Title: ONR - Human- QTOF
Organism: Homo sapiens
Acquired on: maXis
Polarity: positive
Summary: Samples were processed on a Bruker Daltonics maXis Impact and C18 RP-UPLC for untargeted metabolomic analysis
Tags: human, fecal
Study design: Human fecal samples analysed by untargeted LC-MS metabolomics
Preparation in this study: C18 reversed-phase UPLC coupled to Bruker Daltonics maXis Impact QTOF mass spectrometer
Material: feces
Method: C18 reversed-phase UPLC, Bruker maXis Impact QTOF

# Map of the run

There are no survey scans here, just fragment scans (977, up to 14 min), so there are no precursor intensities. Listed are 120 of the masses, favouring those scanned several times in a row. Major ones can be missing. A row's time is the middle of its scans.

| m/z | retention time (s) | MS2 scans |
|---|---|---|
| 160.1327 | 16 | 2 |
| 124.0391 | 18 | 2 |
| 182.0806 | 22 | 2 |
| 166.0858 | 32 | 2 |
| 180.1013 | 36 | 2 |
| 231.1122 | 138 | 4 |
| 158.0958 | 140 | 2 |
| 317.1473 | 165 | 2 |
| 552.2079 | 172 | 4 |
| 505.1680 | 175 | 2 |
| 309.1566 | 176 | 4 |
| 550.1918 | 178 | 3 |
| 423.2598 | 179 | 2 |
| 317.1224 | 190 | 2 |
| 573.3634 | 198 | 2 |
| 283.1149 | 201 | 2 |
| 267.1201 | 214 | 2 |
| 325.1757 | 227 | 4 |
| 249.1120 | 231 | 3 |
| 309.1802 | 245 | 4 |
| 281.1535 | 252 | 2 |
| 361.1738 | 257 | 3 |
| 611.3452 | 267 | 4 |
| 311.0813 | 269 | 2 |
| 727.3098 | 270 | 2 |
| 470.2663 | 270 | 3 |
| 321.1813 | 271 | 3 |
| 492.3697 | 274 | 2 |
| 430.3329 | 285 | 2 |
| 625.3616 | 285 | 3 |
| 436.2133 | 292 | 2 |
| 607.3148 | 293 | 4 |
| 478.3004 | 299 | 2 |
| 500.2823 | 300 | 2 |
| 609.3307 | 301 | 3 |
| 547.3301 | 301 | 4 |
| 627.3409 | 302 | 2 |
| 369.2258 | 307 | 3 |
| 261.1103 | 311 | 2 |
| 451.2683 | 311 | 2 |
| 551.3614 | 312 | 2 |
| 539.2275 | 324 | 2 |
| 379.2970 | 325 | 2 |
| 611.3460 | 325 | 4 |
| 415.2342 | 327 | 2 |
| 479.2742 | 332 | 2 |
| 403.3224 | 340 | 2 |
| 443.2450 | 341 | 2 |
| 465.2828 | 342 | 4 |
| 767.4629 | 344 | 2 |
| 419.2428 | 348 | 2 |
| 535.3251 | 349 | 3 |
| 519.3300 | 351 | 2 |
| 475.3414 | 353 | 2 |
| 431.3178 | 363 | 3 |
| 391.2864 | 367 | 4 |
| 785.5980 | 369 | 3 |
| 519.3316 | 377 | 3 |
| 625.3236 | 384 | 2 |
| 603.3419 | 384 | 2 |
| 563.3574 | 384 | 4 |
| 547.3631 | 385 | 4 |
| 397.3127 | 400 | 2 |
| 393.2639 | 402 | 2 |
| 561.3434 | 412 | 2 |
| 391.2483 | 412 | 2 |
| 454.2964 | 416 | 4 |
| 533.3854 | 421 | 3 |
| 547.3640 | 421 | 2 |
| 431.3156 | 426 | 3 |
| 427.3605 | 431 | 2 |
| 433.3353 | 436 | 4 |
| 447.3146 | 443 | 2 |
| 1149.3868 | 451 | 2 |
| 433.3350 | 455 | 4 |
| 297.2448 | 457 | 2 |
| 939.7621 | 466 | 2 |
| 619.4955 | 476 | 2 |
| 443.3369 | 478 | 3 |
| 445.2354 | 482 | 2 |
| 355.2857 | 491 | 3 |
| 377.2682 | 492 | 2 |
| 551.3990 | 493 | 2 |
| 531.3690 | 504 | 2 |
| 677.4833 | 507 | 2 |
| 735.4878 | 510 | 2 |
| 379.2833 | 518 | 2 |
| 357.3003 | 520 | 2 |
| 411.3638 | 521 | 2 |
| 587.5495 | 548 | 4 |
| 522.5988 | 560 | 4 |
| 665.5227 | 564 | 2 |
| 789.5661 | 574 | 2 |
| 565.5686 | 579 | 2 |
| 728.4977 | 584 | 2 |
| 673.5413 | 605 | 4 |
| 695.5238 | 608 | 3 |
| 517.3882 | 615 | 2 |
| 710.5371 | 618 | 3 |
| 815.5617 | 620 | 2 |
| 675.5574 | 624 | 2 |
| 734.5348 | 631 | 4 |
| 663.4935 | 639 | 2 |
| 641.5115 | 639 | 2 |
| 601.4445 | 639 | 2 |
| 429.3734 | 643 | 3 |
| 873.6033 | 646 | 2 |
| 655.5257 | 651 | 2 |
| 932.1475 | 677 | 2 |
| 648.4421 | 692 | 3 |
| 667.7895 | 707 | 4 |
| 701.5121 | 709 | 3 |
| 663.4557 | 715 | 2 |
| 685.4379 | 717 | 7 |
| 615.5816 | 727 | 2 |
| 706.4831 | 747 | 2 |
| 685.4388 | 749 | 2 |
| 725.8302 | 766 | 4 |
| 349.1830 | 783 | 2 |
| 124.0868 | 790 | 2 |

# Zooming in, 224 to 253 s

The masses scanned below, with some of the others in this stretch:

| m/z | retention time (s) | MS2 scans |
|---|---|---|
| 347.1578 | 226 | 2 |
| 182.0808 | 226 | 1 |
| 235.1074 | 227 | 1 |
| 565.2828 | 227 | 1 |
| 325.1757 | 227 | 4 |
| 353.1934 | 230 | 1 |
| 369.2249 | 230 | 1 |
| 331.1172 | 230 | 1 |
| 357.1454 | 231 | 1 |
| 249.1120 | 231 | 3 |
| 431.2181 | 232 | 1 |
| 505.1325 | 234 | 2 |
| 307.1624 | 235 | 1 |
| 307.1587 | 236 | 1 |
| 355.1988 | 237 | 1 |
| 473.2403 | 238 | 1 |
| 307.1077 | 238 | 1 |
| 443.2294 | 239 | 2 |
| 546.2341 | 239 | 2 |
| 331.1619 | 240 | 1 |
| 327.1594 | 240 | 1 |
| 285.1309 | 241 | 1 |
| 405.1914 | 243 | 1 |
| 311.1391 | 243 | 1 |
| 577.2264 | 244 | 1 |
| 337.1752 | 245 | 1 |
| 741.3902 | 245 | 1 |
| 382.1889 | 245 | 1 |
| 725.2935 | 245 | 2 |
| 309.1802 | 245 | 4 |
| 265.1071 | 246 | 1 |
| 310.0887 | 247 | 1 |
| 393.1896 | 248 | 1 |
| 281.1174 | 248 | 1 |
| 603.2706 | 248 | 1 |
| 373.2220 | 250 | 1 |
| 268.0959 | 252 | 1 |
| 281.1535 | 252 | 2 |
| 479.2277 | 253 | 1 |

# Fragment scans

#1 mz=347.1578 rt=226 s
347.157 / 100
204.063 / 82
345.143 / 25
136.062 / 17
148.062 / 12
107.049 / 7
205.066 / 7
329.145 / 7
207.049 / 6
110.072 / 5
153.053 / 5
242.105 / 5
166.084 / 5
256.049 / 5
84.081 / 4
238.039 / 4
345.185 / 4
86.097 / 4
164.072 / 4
Ranked ion formulas (unconfirmed): C19H21F2N2O2+ 0.74; C16H24N2NaO5+ 0.08. Top candidate: [M+H]+ of C19H20F2N2O2. If C19H21F2N2O2+: fragments: 329.145 C19H19F2N2O+, 204.063 C12H8F2N+. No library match.

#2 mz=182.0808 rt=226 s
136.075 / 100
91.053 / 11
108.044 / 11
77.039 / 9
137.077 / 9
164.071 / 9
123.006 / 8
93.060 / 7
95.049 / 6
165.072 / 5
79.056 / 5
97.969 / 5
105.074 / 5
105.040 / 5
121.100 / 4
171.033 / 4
Peaks explained: 136.075 C8H10NO+, 108.044 C6H6NO+, 91.053 C7H7+, 77.039 C6H5+. Composition C9H12NO3+; not identified further. Estimated probability 0.99.

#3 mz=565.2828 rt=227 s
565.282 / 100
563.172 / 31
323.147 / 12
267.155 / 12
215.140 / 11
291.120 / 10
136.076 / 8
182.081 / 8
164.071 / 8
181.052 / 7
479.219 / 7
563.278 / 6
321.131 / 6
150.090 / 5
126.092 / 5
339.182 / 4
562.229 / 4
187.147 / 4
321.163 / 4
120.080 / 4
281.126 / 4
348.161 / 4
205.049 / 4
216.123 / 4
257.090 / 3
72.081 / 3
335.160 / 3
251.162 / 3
Fragments with one fitting formula: 72.081 C4H10N+. No formula scored well. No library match.

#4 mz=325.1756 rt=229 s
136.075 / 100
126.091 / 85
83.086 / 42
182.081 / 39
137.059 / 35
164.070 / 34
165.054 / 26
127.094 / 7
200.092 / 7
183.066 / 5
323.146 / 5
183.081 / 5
Best ion formula, uncertain: C16H25N2O5+. This spectrum alone may not be enough to confirm it. Estimated probability 0.56.

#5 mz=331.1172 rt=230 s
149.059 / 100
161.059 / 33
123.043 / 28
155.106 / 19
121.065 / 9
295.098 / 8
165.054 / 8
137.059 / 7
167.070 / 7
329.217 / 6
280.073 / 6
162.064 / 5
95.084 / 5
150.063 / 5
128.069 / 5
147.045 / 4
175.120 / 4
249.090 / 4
Assigned ions: 161.059 C10H9O2+, 149.059 C9H9O2+, 123.043 C7H7O2+, 121.065 C8H9O+. Best ion formula, uncertain: C18H19O6+. Estimated probability 0.52.

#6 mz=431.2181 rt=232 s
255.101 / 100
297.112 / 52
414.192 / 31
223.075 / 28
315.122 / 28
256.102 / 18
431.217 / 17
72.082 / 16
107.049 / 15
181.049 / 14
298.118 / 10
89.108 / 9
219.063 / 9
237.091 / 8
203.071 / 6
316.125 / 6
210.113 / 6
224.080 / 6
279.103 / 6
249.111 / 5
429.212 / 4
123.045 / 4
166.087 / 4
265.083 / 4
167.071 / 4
Mass differences fit NH3 to 414.192. Best ion formula, uncertain: C23H31N2O6+. Estimated probability 0.55.

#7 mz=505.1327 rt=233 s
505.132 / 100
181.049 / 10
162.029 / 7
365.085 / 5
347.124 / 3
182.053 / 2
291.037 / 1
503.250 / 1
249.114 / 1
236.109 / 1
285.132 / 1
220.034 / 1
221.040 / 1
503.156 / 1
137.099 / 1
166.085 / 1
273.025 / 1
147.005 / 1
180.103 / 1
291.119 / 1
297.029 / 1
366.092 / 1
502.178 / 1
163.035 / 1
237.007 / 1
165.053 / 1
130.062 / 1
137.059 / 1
Fragment formulas: 347.124 C20H20NaO4+, 291.037 C10H11O10+, 249.114 C14H17O4+. C22H26NaO12+; most likely C22H26O12 as [M+Na]+. No structure assigned. Estimated probability 0.93. Likely class: Tannins.
Candidates for C22H26O12 [M+Na]+, with the chance of each:
  COc1cc(OC2OC(COC(=O)c3cc(OC)c(O)c(OC)c3)C(O)C(O)C2O)ccc1O, p=24%
  4-Hydroxy-2-methoxyphenol 1-O-(6-O-syringoyl)glucoside, COc1cc(O)ccc1OC1OC(COC(=O)c2cc(OC)c(O)c(OC)c2)C(O)C(O)C1O, p=22%
  not listed, p=54%

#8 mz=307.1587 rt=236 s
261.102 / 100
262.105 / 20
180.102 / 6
Ranked ion formulas (unconfirmed): C18H19N4O+ 0.23; C17H24ClN2O+ 0.12. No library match.

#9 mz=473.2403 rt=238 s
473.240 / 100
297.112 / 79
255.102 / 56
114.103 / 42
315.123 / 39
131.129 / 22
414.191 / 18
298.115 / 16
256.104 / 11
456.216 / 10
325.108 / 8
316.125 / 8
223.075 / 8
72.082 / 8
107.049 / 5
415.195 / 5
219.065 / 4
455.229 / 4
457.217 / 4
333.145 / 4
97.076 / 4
Mass differences fit NH3 to 456.216. Fragments with one fitting formula: 131.129 C5H15N4+, 72.082 C4H10N+. Ranked ion formulas (unconfirmed): C24H33N4O6+ 0.52. Top candidate: [M+H]+ of C24H32N4O6. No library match.

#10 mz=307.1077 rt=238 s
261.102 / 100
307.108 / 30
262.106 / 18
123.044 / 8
Fragments: 261.102 C17H13N2O+, 123.044 C7H7O2+. C18H15N2O3+; most likely C18H14N2O3 as [M+H]+. No structure assigned. Estimated probability 0.93.

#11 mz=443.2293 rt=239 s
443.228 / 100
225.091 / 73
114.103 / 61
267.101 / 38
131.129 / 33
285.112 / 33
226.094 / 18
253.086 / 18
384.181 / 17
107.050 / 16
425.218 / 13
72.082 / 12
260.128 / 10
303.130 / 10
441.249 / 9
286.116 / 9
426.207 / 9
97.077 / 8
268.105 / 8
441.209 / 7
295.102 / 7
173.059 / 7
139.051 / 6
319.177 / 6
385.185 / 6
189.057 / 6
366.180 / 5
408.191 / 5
Fragment formulas: 285.112 C17H17O4+, 225.091 C15H13O2+, 131.129 C5H15N4+, 114.103 C5H12N3+. C23H31N4O5+; most likely C23H30N4O5 as [M+H]+. No structure assigned. Estimated probability 0.90.

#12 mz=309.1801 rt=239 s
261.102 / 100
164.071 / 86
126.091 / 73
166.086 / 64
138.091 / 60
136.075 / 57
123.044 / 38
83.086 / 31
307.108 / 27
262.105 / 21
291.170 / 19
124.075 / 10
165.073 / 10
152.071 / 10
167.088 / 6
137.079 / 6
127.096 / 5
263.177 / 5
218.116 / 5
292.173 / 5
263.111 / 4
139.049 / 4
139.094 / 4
Mass differences fit H2O to 291.170. Composition C16H25N2O4+; not identified further. A better scan would help confirm this. Estimated probability 0.91.

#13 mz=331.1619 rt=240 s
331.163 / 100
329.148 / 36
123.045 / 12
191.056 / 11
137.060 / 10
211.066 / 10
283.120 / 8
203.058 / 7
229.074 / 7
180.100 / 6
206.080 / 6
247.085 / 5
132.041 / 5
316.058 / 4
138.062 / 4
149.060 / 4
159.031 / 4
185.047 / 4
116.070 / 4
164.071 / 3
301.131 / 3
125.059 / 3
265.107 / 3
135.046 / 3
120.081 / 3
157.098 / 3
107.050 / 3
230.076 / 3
Fragments with one fitting formula: 116.070 C5H10NO2+. No formula scored well. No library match.

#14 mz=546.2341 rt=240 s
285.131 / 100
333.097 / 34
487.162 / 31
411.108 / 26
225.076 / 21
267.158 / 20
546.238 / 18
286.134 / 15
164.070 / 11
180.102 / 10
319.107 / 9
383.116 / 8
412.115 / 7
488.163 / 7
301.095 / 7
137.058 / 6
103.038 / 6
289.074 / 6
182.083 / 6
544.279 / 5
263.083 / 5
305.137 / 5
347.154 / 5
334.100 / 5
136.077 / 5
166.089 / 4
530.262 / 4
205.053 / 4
Mass differences fit C3H9N to 487.162. Fragments with one fitting formula: 103.038 C4H7O3+. No formula scored well. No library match.

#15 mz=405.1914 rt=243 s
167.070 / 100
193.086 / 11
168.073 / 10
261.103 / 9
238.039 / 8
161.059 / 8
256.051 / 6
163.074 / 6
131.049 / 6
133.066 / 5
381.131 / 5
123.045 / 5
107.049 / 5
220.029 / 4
Assigned ions: 193.086 C11H13O3+, 167.070 C9H11O3+, 161.059 C10H9O2+. Composition C22H29O7+; not identified further. Estimated probability 1.00.

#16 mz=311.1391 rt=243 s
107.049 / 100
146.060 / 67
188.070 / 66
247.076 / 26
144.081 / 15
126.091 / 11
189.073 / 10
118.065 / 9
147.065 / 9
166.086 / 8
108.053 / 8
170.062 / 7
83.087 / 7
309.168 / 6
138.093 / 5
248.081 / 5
Fragments: 188.070 C11H10NO2+, 146.060 C9H8NO+, 107.049 C7H7O+. C18H19N2O3+; most likely C18H18N2O3 as [M+H]+. No structure assigned. Estimated probability 0.96.

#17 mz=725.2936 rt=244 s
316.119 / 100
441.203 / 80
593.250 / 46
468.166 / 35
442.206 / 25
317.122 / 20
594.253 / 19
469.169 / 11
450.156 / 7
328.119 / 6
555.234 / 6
Mass differences fit C5H8O4 to 593.250. Fragments: 593.250 C32H37N2O9+, 468.166 C25H26NO8+, 450.156 C25H24NO7+, 328.119 C18H18NO5+, 316.119 C17H18NO5+. Best ion formula, uncertain: C37H45N2O13+. Estimated probability 0.65.

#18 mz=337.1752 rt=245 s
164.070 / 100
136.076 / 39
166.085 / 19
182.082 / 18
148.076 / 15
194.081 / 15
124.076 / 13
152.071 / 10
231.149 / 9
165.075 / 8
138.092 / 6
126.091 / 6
Assigned ions: 182.082 C9H12NO3+, 164.070 C9H10NO2+, 148.076 C9H10NO+, 136.076 C8H10NO+. Best ion formula, uncertain: C17H25N2O5+. Estimated probability 0.54.

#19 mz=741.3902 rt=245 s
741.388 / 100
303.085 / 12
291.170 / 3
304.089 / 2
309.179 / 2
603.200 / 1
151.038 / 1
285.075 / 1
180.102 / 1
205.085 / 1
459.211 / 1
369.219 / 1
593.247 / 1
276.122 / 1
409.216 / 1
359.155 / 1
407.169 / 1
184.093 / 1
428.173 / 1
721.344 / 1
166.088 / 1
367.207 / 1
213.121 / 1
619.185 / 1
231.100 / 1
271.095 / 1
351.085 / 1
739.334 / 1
No formula scored well. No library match.

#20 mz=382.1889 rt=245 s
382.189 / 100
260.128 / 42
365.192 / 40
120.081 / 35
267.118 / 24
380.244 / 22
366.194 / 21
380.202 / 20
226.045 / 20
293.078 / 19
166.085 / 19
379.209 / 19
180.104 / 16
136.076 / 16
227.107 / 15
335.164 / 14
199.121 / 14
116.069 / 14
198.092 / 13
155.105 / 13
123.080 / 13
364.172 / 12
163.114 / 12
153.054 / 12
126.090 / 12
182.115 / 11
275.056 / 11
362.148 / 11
Fragments with one fitting formula: 116.069 C5H10NO2+. No formula scored well. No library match.

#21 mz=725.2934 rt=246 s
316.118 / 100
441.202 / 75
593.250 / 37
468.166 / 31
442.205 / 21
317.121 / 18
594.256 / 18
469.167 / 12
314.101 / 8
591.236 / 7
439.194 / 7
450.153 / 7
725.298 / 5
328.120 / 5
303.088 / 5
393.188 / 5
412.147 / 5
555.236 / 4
Mass differences fit C5H8O4 to 593.250. Peaks explained: 593.250 C32H37N2O9+, 591.236 C32H35N2O9+, 468.166 C25H26NO8+, 450.153 C25H24NO7+, 316.118 C17H18NO5+, 314.101 C17H16NO5+. Best ion formula, uncertain: C37H45N2O13+. Estimated probability 0.65.

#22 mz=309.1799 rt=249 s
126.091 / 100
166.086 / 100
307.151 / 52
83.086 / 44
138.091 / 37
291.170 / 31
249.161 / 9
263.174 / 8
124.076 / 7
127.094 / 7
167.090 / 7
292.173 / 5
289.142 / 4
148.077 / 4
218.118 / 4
Mass differences fit H2O to 291.170. Best ion formula, uncertain: C16H25N2O4+. A better scan would help confirm this. Estimated probability 0.81.

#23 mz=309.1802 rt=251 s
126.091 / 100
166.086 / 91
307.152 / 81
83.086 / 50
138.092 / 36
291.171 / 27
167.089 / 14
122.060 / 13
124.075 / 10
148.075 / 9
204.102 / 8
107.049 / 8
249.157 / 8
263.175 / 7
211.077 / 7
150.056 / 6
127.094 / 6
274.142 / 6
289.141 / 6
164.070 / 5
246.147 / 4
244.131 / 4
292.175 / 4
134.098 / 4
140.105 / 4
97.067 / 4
Mass differences fit H2O to 291.171. Best ion formula, uncertain: C16H25N2O4+. A better scan would help confirm this. Estimated probability 0.85.

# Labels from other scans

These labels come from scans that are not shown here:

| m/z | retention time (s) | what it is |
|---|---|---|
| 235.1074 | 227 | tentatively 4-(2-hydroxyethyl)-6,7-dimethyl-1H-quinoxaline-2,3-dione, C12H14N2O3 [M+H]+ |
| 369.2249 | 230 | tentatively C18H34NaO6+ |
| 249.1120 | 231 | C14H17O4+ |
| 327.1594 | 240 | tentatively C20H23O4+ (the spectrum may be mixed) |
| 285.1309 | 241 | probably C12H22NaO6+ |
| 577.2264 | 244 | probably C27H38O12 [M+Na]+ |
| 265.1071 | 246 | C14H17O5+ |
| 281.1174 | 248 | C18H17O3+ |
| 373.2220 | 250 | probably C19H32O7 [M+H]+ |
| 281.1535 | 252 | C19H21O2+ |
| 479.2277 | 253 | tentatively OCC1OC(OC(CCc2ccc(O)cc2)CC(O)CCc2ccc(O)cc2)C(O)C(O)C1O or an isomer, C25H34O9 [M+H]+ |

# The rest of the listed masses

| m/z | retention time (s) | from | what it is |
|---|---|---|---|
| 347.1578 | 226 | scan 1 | no label |
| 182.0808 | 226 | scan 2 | C9H12NO3+ |
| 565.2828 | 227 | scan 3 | no label |
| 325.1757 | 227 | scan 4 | tentatively C16H25N2O5+ |
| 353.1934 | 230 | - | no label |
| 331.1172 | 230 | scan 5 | tentatively C18H19O6+ |
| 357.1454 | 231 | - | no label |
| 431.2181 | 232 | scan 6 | tentatively C23H31N2O6+ |
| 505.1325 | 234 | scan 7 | probably C22H26O12 [M+Na]+ |
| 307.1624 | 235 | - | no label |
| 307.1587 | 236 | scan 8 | no label |
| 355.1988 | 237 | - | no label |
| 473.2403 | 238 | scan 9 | no label |
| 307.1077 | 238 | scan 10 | probably C18H14N2O3 [M+H]+ |
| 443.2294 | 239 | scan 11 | probably C23H30N4O5 [M+H]+ |
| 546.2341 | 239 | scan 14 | no label |
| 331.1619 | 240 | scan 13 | no label |
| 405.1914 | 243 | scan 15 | C22H29O7+ |
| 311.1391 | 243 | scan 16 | probably C18H18N2O3 [M+H]+ |
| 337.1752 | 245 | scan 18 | tentatively C17H25N2O5+ |
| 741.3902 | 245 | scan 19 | no label |
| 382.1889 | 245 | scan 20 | no label |
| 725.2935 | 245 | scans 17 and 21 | tentatively C37H45N2O13+ |
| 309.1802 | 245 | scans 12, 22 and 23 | probably C16H25N2O4+ |
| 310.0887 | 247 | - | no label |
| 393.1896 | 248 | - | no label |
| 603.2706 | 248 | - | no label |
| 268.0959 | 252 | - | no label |